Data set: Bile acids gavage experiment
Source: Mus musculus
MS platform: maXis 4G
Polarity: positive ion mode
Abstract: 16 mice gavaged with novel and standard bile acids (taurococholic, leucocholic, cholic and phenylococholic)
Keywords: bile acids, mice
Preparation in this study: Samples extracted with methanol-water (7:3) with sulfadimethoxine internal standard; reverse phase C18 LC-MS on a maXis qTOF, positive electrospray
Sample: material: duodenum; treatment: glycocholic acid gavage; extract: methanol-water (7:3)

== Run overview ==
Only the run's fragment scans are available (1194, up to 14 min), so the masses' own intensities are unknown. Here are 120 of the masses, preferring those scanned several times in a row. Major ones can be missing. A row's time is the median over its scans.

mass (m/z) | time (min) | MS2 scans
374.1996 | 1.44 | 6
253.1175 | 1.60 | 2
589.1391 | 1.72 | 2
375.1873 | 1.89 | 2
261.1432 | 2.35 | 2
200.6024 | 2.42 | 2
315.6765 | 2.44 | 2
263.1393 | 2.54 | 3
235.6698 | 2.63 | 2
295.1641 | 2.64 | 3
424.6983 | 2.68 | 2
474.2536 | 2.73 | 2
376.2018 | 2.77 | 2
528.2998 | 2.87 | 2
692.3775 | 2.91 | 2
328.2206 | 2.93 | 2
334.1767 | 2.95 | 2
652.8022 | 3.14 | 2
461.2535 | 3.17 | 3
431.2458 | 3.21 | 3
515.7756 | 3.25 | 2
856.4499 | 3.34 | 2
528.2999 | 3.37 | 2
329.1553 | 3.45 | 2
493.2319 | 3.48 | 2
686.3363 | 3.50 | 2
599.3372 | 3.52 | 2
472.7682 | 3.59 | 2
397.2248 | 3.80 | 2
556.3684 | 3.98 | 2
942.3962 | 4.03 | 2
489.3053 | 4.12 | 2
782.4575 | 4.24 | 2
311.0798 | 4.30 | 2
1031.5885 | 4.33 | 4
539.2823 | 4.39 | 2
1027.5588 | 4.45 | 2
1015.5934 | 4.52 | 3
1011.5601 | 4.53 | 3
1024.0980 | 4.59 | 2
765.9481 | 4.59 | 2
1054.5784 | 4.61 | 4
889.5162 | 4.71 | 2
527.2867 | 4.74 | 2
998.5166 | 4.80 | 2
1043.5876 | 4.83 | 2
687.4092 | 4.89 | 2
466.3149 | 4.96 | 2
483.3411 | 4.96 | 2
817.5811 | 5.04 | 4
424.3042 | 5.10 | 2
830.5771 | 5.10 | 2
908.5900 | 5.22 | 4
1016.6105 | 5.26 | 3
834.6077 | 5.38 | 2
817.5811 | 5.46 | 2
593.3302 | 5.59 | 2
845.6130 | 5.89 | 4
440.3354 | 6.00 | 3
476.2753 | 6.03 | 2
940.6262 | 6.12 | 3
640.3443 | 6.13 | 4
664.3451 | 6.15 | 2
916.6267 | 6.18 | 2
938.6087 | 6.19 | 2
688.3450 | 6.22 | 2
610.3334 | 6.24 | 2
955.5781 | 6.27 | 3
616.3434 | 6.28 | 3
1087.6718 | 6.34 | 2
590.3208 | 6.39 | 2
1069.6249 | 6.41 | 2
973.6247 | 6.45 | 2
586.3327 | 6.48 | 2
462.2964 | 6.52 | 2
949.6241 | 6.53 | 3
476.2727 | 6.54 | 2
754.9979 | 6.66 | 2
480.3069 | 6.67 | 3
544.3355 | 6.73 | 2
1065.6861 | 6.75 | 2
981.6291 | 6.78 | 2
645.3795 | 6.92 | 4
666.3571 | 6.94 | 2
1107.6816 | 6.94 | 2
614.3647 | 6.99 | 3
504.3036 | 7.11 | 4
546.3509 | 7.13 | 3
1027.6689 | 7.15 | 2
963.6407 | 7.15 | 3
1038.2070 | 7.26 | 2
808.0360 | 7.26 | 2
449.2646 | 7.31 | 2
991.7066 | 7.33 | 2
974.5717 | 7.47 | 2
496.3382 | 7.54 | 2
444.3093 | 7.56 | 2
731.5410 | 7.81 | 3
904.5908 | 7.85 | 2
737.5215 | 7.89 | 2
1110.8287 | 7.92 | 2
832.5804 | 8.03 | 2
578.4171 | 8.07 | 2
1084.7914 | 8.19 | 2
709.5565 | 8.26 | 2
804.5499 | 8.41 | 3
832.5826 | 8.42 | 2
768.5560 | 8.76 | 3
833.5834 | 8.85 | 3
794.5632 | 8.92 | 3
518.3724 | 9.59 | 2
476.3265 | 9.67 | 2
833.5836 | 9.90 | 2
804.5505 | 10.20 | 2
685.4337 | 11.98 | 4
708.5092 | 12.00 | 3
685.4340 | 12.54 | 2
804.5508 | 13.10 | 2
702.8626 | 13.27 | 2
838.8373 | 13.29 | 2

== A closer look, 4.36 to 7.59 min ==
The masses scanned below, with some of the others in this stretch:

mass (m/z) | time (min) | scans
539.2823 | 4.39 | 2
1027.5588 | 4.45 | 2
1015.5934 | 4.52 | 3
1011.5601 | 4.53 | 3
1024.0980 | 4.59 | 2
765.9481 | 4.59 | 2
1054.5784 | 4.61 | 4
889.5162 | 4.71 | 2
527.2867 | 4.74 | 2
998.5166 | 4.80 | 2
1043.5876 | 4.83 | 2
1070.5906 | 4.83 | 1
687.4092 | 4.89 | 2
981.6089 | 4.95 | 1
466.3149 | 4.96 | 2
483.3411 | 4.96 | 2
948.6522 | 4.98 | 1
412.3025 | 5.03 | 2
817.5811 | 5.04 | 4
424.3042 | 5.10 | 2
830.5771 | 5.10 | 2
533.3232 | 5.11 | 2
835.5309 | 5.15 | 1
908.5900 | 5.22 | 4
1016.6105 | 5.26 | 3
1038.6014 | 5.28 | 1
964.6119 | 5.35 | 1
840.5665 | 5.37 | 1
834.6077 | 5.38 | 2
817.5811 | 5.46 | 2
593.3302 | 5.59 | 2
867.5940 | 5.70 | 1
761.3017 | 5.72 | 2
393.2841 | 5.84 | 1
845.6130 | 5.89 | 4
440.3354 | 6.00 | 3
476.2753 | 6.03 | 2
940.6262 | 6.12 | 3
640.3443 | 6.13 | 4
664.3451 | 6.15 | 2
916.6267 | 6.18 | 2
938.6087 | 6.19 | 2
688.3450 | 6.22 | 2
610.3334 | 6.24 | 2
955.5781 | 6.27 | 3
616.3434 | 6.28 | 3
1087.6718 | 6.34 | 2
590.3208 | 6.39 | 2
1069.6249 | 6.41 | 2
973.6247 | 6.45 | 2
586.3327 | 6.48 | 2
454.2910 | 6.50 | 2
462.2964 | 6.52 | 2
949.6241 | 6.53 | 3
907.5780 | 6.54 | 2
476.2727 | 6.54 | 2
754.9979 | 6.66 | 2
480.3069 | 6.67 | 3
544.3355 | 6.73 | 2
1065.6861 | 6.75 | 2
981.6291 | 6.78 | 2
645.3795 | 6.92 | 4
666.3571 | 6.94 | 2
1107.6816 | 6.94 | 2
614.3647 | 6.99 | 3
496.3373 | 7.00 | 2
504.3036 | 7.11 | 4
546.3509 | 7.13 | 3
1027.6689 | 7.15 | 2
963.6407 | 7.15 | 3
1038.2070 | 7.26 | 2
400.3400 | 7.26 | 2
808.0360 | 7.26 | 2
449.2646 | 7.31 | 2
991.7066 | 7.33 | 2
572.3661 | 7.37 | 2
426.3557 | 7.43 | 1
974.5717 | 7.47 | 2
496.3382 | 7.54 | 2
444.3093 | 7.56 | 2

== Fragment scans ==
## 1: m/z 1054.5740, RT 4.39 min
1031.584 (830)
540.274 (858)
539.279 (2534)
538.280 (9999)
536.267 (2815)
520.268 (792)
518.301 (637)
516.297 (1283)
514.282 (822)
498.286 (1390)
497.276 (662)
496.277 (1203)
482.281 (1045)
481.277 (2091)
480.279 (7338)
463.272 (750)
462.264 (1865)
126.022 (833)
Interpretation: The ion is C52H90N2NaO14S2+. What was isolated is the M+1 isotope of that ion.

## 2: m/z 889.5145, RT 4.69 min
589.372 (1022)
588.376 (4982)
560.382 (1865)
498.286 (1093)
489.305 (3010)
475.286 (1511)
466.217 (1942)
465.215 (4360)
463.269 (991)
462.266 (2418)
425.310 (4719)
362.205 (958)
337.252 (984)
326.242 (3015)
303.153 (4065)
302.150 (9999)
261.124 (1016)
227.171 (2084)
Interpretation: [M+H]+ of C47H68N8O9; a weak lead is CC(C)CC(N)C(=O)NC(CC(C)C)C(=O)NC(C(=O)NC(C(=O)NC(Cc1ccc(O)cc1)C(=O)N1CCCC1C(=O)NC(Cc1c[nH]c2ccccc12)C(=O)O)C(C)C)C(C)C or something close to it.
Fragment ions: 337.252 = C24H33O+; 302.150 = C16H20N3O3+; 261.124 = C14H17N2O3+; 227.171 = C8H19N8+

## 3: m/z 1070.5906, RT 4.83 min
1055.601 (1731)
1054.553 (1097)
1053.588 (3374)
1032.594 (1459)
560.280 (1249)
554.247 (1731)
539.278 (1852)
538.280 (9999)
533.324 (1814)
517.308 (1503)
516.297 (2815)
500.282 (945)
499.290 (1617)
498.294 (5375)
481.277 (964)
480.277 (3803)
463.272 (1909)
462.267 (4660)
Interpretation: The ion is C52H93N3NaO14S2+. This ion alone may not settle the call.

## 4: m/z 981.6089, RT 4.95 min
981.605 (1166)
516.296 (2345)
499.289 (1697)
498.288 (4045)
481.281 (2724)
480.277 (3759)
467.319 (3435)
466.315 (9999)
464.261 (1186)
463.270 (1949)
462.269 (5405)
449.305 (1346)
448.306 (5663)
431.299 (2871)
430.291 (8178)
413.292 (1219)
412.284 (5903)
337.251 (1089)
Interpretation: Tentative composition C54H85N4O12+. This ion alone may not settle the call.
Fragment ions: 981.605 = precursor; 516.296 = C29H42NO7+; 464.261 = C20H38N3O9+; 462.269 = C22H40NO9+; 449.305 = C30H41O3+; 448.306 = C26H42NO5+; 430.291 = C21H40N3O6+; 413.292 = C24H37N4O2+; 412.284 = C26H38NO3+

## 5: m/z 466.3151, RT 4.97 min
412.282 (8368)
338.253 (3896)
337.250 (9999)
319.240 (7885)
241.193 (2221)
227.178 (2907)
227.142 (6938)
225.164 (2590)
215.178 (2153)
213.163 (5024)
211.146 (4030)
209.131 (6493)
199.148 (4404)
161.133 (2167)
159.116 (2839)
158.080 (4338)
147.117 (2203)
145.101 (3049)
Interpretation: Level 2: glycocholic acid | C26H43NO6 | [M+H]+ | CC(CCC(=O)NCC(=O)O)C1CCC2C3C(O)CC4CC(O)CCC4(C)C3CC(O)C12C.
Fragment ions: 227.178 = C17H23+; 227.142 = C16H19O+; 225.164 = C17H21+; 213.163 = C16H21+; 199.148 = C15H19+; 161.133 = C12H17+; 159.116 = C12H15+; 158.080 = C7H12NO3+ from *C(C)CCC(=O)NCC(=O)O; 147.117 = C11H15+; 145.101 = C11H13+

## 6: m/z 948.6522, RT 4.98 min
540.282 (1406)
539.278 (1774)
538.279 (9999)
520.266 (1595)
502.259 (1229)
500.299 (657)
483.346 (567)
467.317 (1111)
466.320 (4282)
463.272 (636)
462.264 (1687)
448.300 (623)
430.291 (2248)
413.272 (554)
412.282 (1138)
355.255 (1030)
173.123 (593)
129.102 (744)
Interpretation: Appears at about the same time as scan 5, and together they fit one molecule, C26H43NO6, as [M+H]+ there and [2M+NH4]+ here. Likely glycocholic acid, CC(CCC(=O)NCC(=O)O)C1CCC2C3C(O)CC4CC(O)CCC4(C)C3CC(O)C12C (C26H43NO6, [2M+NH4]+). This ion alone may not settle the call.
Fragment ions: 539.278 = C23H43N2O12+; 538.279 = C28H42O10+•; 483.346 = C31H47O4+; 467.317 = C30H43O4+; 466.320 = C32H40N3+; 430.291 = C21H40N3O6+; 129.102 = C6H13N2O+

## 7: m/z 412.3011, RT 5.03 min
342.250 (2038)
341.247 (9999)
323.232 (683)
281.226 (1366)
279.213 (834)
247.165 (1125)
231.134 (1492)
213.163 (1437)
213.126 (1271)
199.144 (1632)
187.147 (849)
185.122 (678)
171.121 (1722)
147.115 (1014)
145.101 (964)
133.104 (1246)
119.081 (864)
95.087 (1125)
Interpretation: Small ions: 145.101 C11H13+, 119.081 C4H11N2O2+.

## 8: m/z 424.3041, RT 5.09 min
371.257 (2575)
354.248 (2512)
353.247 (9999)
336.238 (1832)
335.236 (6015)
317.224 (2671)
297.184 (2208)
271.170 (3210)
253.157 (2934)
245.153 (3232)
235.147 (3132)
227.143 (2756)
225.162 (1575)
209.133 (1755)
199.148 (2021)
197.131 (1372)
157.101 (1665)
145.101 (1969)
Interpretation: [M+NH4]+ of C24H38O5; best candidate, uncertain: 7-Ketodeoxycholic acid, CC(CCC(=O)O)C1CCC2C3C(=O)CC4CC(O)CCC4(C)C3CC(O)C12C.
Ranked candidates for C24H38O5 [M+NH4]+: 7-Ketodeoxycholic acid, CC(CCC(=O)O)C1CCC2C3C(=O)CC4CC(O)CCC4(C)C3CC(O)C12C, p=0.64; not listed, p=0.36
Fragment ions: 371.257 = C24H35O3+ loss of 2 H2O + NH3; 353.247 = C24H33O2+; 335.236 = C24H31O+; 227.143 = C16H19O+; 225.162 = C17H21+; 209.133 = C16H17+; 199.148 = C15H19+; 157.101 = C12H13+; 145.101 = C11H13+

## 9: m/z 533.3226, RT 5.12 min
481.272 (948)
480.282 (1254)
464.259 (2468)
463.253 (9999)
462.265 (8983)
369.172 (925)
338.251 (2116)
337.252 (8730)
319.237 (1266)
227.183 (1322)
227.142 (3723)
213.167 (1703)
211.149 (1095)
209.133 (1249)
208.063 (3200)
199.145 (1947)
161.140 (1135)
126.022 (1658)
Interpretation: The ion is C26H49N2O7S+.
Fragment ions: 481.272 = C25H41N2O5S+; 338.251 = C20H36NOS+; 319.237 = C19H31N2O2+; 227.183 = C14H27S+; 227.142 = C16H19O+; 213.167 = C13H25S+; 208.063 = C7H14NO4S+; 199.145 = C10H19N2O2+; 126.022 = C2H8NO3S+

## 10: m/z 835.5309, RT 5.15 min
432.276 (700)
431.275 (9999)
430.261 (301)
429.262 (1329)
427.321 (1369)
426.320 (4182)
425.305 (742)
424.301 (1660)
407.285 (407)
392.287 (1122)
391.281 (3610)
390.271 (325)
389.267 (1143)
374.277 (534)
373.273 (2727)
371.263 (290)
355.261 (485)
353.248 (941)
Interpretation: The ion is C48H76NaO10+. A better scan would help confirm this.
Fragment ions: 391.281 = C22H40NaO4+; 355.261 = C22H36NaO2+; 353.248 = C24H33O2+

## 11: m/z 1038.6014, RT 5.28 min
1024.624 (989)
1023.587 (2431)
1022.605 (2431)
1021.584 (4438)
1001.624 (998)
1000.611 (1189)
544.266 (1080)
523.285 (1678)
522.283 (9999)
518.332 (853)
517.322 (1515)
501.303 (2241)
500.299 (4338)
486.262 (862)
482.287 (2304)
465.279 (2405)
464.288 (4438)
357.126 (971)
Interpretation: The ion is C52H93N3NaO12S2+. This ion alone may not settle the call.
Fragment ions: 1023.587 = C51H90N3NaO12S2+•; 1021.584 = C52H90N2NaO12S2+ loss of NH3

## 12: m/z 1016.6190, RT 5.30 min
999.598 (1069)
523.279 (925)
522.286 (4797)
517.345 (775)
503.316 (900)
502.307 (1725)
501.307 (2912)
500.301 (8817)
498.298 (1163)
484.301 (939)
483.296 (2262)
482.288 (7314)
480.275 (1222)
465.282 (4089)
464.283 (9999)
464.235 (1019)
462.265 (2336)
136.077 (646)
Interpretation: Tentative composition C52H94N3O12S2+. This ion alone may not settle the call.
Fragment ions: 999.598 = C52H91N2O12S2+ loss of NH3

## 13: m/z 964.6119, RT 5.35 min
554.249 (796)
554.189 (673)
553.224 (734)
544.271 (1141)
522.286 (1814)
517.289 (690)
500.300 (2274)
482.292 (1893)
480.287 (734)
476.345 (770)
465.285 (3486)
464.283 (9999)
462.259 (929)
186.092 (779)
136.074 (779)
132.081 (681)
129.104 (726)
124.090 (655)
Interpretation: Small ions: 132.081 C9H10N+.

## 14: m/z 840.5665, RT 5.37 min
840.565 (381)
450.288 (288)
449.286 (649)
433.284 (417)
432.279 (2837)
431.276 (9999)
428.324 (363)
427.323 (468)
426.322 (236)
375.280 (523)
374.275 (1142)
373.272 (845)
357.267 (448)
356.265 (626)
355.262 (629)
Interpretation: The ion is C48H80NaO10+. What was isolated is the M+1 isotope of that ion.

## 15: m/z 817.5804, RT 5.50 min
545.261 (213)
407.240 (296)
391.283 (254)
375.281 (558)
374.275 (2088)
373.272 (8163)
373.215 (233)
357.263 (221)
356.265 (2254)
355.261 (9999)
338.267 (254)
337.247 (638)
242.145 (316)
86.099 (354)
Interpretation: The ion is C48H81O10+. A better scan would help confirm this.

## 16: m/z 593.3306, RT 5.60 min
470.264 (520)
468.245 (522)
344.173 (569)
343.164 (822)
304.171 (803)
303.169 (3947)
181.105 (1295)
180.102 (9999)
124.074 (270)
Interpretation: [M+H]+ of C33H44N4O6; best candidate, uncertain: Urobilinogen, CCC1=C(C)C(Cc2[nH]c(Cc3[nH]c(CC4NC(=O)C(C)=C4CC)c(C)c3CCC(=O)O)c(CCC(=O)O)c2C)NC1=O.
Ranked candidates for C33H44N4O6 [M+H]+: Urobilinogen, CCC1=C(C)C(Cc2[nH]c(Cc3[nH]c(CC4NC(=O)C(C)=C4CC)c(C)c3CCC(=O)O)c(CCC(=O)O)c2C)NC1=O, p=0.63; CCC1=C(C)C(Cc2[nH]c(Cc3[nH]c(CC4NC(=O)C(CC)=C4C)c(C)c3CCC(=O)O)c(CCC(=O)O)c2C)NC1=O, p=0.06; not listed, p=0.31
Fragment ions: 470.264 = C26H36N3O5+; 343.164 = C19H23N2O4+; 303.169 = C17H23N2O3+; 180.102 = C10H14NO2+

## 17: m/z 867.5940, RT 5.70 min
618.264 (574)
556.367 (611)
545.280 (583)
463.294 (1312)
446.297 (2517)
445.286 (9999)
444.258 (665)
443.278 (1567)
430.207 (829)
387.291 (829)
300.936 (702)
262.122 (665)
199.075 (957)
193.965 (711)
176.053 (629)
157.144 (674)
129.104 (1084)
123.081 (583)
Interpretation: Small ions: 157.144 C7H17N4+, 123.081 C8H11O+.

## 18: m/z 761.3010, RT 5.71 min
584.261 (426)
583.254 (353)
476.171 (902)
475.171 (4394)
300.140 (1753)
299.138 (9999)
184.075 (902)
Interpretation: [M+H]+ of C39H44N4O12; a weak lead is Bilirubin glucuronide, C=CC1=C(C)C(=Cc2[nH]c(Cc3[nH]c(C=C4NC(=O)C(C)=C4C=C)c(C)c3CCC(=O)O)c(CCC(=O)OC3OC(C(=O)O)C(O)C(O)C3O)c2C)NC1=O or something close to it.
Ranked candidates for C39H44N4O12 [M+H]+: Bilirubin glucuronide, C=CC1=C(C)C(=Cc2[nH]c(Cc3[nH]c(C=C4NC(=O)C(C)=C4C=C)c(C)c3CCC(=O)O)c(CCC(=O)OC3OC(C(=O)O)C(O)C(O)C3O)c2C)NC1=O, p=0.23; mono(glucosyluronic acid)bilirubin, C=CC1=C(C)C(=Cc2[nH]c(Cc3[nH]c(C=C4NC(=O)C(C)=C4C=C)c(C)c3CCC(=O)OC3OC(C(=O)O)C(O)C(O)C3O)c(CCC(=O)O)c2C)NC1=O, p=0.21; C=CC1=C(C)C(=Cc2[nH]c(Cc3[nH]c(C=C4NC(=O)C(C)=C4C=C)c(C)c3CCC(=O)O)c(CCC(=O)OC3C(O)C(O)OC(C(=O)O)C3O)c2C)NC1=O, p=0.03; C=CC1=C(C)C(=Cc2[nH]c(Cc3[nH]c(C=C4NC(=O)C(C)=C4C=C)c(C)c3CCC(=O)O)c(CCC(=O)OC3C(O)OC(C(=O)O)C(O)C3O)c2C)NC1=O, p=0.03; not listed, p=0.50
Fragment ions: 476.171 = C27H26NO7+; 475.171 = C23H27N2O9+; 299.138 = C17H19N2O3+; 184.075 = C12H10NO+

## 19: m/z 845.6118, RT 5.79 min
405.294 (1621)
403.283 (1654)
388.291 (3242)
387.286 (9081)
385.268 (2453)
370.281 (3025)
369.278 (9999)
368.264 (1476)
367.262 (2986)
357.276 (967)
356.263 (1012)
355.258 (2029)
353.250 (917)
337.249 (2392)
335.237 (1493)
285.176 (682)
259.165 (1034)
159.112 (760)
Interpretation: Tentative composition C50H85O10+. A better scan would help confirm this.

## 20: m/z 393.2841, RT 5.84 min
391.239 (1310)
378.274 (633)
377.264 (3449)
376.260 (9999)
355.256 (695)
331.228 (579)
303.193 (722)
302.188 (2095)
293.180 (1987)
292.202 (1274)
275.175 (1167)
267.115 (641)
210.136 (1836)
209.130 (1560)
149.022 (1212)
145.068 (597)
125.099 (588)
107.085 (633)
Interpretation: [M+NH4]+ of C21H33N3O3; best candidate, uncertain: CC(C)(C)C(=O)Nc1cc(NC(=O)C(C)(C)C)cc(NC(=O)C(C)(C)C)c1.
Ranked candidates for C21H33N3O3 [M+NH4]+: CC(C)(C)C(=O)Nc1cc(NC(=O)C(C)(C)C)cc(NC(=O)C(C)(C)C)c1, p=0.62; N-[3,5-bis(2-methylbutanoylamino)phenyl]-2-methylbutanamide, CCC(C)C(=O)Nc1cc(NC(=O)C(C)CC)cc(NC(=O)C(C)CC)c1, p=0.05; not listed, p=0.33
Fragment ions: 376.260 = C21H34N3O3+ loss of NH3; 302.188 = C19H26O3+•; 292.202 = C16H26N3O2+; 275.175 = C16H23N2O2+; 210.136 = C11H18N2O2+•; 149.022 = C8H5O3+; 107.085 = C8H11+

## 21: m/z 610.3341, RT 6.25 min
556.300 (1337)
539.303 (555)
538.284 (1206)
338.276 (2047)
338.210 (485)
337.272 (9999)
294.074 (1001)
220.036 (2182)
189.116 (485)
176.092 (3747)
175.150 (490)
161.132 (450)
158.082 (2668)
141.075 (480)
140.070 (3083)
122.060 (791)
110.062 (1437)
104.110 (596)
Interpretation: Tentative composition C28H53NO11P+.
Fragment ions: 338.210 = C15H33NO5P+; 337.272 = C21H37O3+; 294.074 = C10H17NO7P+; 220.036 = C7H11NO5P+; 176.092 = C7H14NO4+; 161.132 = C12H17+; 140.070 = C7H10NO2+; 122.060 = C7H8NO+

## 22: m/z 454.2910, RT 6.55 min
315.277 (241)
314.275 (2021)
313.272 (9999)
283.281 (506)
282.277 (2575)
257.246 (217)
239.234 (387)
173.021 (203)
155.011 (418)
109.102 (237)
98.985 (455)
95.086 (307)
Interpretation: [M+H]+ of LPE 16:0, C21H44NO7P (rule-based lipid annotation).
Fragment ions: 313.272 = C19H37O3+; 282.277 = C18H36NO+; 155.011 = C3H8O5P+; 98.985 = H4O4P+

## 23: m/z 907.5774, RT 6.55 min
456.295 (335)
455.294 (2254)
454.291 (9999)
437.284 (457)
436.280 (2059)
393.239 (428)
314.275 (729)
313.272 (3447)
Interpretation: Elutes with scan 22, and together they fit one molecule, C21H44NO7P, as [M+H]+ there and [2M+H]+ here. The ion is then C42H89N2O14P2+.
Fragment ions: 436.280 = C21H43NO6P+; 313.272 = C19H37O3+

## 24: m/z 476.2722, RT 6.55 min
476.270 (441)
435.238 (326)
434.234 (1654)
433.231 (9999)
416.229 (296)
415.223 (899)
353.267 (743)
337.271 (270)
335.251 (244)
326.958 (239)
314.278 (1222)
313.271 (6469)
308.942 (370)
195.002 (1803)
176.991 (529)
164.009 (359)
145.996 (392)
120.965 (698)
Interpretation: Appears at about the same time as scan 22, and the two masses fit one molecule, C21H44NO7P, as [M+H]+ there and [M+Na]+ here. C21H44NO7P, seen as [M+Na]+: LPE 16:0.
Fragment ions: 476.270 = precursor; 433.231 = C19H39NaO7P+ loss of C2H5N; 415.223 = C19H37NaO6P+ loss of C2H7NO; 353.267 = C19H38NaO4+; 195.002 = C3H9NaO6P+; 164.009 = C2H8NNaO4P+

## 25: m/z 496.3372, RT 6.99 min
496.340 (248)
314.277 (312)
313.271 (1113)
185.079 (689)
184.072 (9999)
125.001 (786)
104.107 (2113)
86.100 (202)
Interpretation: [M+H]+ of LPC 16:0, C24H50NO7P (rule-based lipid annotation).
Fragment ions: 496.340 = precursor; 184.072 = C5H15NO4P+; 104.107 = C5H14NO+

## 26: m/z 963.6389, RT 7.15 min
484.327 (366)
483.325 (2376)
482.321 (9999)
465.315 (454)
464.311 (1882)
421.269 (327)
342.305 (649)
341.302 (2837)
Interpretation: The ion is C46H97N2O14P2+.

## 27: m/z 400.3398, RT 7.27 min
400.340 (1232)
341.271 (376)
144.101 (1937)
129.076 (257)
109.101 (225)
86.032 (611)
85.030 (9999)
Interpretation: [M+H]+ of CAR 16:0, C23H45NO4 (rule-based lipid annotation).
Fragment ions: 400.340 = precursor; 144.101 = C7H14NO2+

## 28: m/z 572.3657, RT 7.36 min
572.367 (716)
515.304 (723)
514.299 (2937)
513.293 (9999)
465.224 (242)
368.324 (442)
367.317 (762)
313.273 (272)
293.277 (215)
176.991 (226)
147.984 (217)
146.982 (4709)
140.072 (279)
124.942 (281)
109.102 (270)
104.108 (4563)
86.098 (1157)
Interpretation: Ion C28H56NNaO7P+, likely [M+Na]+ of C28H56NO7P; structure open.
Fragment ions: 572.367 = precursor; 513.293 = C25H47NaO7P+ loss of C3H9N; 367.317 = C21H44NaO3+; 146.982 = C2H5NaO4P+; 104.108 = C5H14NO+

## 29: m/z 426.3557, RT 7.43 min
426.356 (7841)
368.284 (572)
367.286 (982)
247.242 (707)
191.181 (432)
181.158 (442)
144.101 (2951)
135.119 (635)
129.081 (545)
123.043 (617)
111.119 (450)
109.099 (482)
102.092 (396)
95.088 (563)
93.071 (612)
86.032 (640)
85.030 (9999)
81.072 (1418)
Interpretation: [M+H]+ of CAR 18:1, C25H47NO4 (rule-based lipid annotation).
Fragment ions: 426.356 = precursor; 247.242 = C18H31+; 181.158 = C12H21O+; 144.101 = C7H14NO2+

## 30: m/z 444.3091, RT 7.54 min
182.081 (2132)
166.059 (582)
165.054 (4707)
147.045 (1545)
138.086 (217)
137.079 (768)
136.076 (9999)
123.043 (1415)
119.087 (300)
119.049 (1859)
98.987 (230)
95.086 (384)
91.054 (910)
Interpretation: [M+H]+ of FA 18:2 amide of tyrosine, C27H41NO4; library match, given at the level the spectrum supports.
Fragment ions: 182.081 = C9H12NO3+; 165.054 = C9H9O3+; 147.045 = C9H7O2+; 136.076 = C8H10NO+; 123.043 = C7H7O2+; 119.049 = C8H7O+; 95.086 = C7H11+; 91.054 = C7H7+

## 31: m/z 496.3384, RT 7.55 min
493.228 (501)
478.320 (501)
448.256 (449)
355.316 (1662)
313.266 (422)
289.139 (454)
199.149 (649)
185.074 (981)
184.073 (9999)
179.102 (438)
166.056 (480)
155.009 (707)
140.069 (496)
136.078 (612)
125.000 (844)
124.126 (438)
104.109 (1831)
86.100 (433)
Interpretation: The ion is C24H51NO7P+. Class: Glycerophospholipids.
Fragment ions: 289.139 = C10H26O7P+; 199.149 = C15H19+; 184.073 = C5H15NO4P+; 125.000 = C2H6O4P+

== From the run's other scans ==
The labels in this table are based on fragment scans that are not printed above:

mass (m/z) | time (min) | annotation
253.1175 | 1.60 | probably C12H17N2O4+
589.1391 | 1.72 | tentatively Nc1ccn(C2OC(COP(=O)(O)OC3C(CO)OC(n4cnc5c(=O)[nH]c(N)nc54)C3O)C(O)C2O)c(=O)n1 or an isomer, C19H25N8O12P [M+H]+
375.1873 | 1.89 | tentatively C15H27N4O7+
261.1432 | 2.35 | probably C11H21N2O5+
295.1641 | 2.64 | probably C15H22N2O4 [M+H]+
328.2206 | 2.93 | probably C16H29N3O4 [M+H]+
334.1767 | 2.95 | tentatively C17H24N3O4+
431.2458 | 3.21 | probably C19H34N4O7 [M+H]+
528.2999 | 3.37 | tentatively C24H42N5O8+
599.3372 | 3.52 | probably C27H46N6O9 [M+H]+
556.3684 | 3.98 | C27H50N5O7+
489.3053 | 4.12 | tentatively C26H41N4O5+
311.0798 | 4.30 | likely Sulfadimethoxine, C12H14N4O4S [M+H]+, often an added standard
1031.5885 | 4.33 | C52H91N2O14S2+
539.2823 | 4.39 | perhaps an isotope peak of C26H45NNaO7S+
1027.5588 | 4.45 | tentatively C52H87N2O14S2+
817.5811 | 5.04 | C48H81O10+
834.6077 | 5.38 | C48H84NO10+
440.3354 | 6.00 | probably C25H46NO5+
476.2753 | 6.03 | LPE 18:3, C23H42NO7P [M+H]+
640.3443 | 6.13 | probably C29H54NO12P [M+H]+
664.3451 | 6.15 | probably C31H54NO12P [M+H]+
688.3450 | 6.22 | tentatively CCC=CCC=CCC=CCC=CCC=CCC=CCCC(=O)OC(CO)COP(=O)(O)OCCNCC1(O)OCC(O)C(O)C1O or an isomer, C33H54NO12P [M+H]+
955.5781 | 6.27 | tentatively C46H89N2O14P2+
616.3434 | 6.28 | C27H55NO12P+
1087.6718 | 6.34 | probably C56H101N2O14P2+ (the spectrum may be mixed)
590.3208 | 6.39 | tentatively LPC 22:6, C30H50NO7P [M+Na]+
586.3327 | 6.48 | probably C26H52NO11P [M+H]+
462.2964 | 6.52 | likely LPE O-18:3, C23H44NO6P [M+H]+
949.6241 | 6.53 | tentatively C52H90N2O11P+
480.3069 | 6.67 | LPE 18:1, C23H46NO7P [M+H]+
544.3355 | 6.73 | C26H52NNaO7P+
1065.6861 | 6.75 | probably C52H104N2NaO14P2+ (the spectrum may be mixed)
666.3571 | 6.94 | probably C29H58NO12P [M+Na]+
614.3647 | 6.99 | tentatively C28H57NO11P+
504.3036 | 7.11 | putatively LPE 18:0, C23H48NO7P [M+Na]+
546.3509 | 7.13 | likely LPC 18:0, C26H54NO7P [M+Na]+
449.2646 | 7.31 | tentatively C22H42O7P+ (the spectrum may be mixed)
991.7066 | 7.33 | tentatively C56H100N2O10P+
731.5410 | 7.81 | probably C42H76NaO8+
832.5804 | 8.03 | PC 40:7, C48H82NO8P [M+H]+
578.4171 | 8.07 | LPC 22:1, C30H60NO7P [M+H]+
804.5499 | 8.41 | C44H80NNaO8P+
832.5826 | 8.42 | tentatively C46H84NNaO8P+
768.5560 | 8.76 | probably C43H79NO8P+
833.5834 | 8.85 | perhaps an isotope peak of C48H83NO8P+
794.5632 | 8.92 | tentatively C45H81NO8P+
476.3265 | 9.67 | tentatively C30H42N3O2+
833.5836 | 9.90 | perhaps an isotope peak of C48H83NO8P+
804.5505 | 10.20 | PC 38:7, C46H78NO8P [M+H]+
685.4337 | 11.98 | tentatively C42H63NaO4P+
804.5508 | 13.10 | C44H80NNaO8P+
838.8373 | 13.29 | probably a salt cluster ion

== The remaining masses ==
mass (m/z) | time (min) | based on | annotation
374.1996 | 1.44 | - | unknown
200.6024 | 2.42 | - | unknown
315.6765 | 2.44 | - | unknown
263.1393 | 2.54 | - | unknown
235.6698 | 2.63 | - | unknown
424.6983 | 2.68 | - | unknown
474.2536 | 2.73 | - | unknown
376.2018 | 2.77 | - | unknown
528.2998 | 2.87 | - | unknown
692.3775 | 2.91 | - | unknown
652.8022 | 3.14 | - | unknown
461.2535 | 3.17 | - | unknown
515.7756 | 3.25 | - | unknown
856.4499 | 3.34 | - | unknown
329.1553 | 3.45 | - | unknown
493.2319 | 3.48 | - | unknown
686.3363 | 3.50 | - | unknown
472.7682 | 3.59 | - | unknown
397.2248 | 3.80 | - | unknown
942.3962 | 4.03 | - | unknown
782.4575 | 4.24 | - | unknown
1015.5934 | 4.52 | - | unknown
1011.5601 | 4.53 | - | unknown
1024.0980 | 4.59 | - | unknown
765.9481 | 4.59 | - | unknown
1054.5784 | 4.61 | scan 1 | perhaps an isotope peak of C52H90N2NaO14S2+
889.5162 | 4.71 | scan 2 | tentatively CC(C)CC(N)C(=O)NC(CC(C)C)C(=O)NC(C(=O)NC(C(=O)NC(Cc1ccc(O)cc1)C(=O)N1CCCC1C(=O)NC(Cc1c[nH]c2ccccc12)C(=O)O)C(C)C)C(C)C or an isomer, C47H68N8O9 [M+H]+
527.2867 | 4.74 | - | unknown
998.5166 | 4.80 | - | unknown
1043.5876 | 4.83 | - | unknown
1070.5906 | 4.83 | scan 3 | probably C52H93N3NaO14S2+
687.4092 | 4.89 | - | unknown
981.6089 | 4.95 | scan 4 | tentatively C54H85N4O12+
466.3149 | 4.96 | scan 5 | putatively glycocholic acid, C26H43NO6 [M+H]+
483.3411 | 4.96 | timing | probably [M+NH4]+ of the molecule that gives 466.3149 (putatively glycocholic acid)
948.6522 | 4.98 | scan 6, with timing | probably [2M+NH4]+ of the molecule that gives 466.3149 (putatively glycocholic acid)
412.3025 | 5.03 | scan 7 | unknown
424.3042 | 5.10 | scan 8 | tentatively 7-Ketodeoxycholic acid, C24H38O5 [M+NH4]+
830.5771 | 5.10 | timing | probably [2M+NH4]+ of the molecule that gives 424.3042 (tentatively 7-Ketodeoxycholic acid)
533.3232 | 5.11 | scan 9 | C26H49N2O7S+
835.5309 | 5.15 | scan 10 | probably C48H76NaO10+
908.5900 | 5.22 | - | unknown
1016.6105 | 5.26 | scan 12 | tentatively C52H94N3O12S2+
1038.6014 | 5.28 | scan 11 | probably C52H93N3NaO12S2+
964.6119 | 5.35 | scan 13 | unknown
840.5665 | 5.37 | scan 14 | perhaps an isotope peak of C48H80NaO10+
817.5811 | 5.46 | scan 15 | probably C48H81O10+
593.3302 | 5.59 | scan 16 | tentatively Urobilinogen, C33H44N4O6 [M+H]+
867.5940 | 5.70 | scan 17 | unknown
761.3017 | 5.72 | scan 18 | tentatively Bilirubin glucuronide or an isomer, C39H44N4O12 [M+H]+
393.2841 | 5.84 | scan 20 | tentatively CC(C)(C)C(=O)Nc1cc(NC(=O)C(C)(C)C)cc(NC(=O)C(C)(C)C)c1, C21H33N3O3 [M+NH4]+, usually a lab contaminant
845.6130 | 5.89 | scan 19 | tentatively C50H85O10+
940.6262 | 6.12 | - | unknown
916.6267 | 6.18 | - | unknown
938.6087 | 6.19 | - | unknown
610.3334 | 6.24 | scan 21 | tentatively C28H53NO11P+
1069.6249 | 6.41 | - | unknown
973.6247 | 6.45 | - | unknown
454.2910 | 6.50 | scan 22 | LPE 16:0, C21H44NO7P [M+H]+
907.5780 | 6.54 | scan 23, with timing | probably [2M+H]+ of the molecule that gives 454.2910 (LPE 16:0)
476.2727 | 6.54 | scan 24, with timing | probably [M+Na]+ of the molecule that gives 454.2910 (LPE 16:0)
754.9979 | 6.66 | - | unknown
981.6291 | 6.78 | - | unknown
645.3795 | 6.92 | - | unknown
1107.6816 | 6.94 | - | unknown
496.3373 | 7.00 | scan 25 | LPC 16:0, C24H50NO7P [M+H]+
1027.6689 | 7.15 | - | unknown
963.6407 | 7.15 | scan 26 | C46H97N2O14P2+
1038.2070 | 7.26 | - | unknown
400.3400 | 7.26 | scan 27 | CAR 16:0, C23H45NO4 [M+H]+
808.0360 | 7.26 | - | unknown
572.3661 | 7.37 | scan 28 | probably C28H56NO7P [M+Na]+
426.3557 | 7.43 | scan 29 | CAR 18:1, C25H47NO4 [M+H]+
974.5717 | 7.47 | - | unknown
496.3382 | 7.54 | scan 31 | C24H51NO7P+
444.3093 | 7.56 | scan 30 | putatively FA 18:2 amide of tyrosine, C27H41NO4 [M+H]+
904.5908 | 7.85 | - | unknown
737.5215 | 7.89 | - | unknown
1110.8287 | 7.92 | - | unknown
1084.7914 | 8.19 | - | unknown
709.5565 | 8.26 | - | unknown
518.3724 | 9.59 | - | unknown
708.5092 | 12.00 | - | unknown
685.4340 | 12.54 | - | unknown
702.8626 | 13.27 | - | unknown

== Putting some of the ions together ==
- At 4.96 min, 3 masses probably come from one molecule, putatively glycocholic acid (C26H43NO6): 466.3149 [M+H]+, 483.3411 [M+NH4]+ and 948.6522 [2M+NH4]+.
- At 5.10 min, 2 masses probably come from one molecule, tentatively 7-Ketodeoxycholic acid (C24H38O5): 424.3042 [M+NH4]+ and 830.5771 [2M+NH4]+.
- At 6.50 min, 3 masses probably come from one molecule, LPE 16:0 (C21H44NO7P): 454.2910 [M+H]+, 476.2727 [M+Na]+ and 907.5780 [2M+H]+.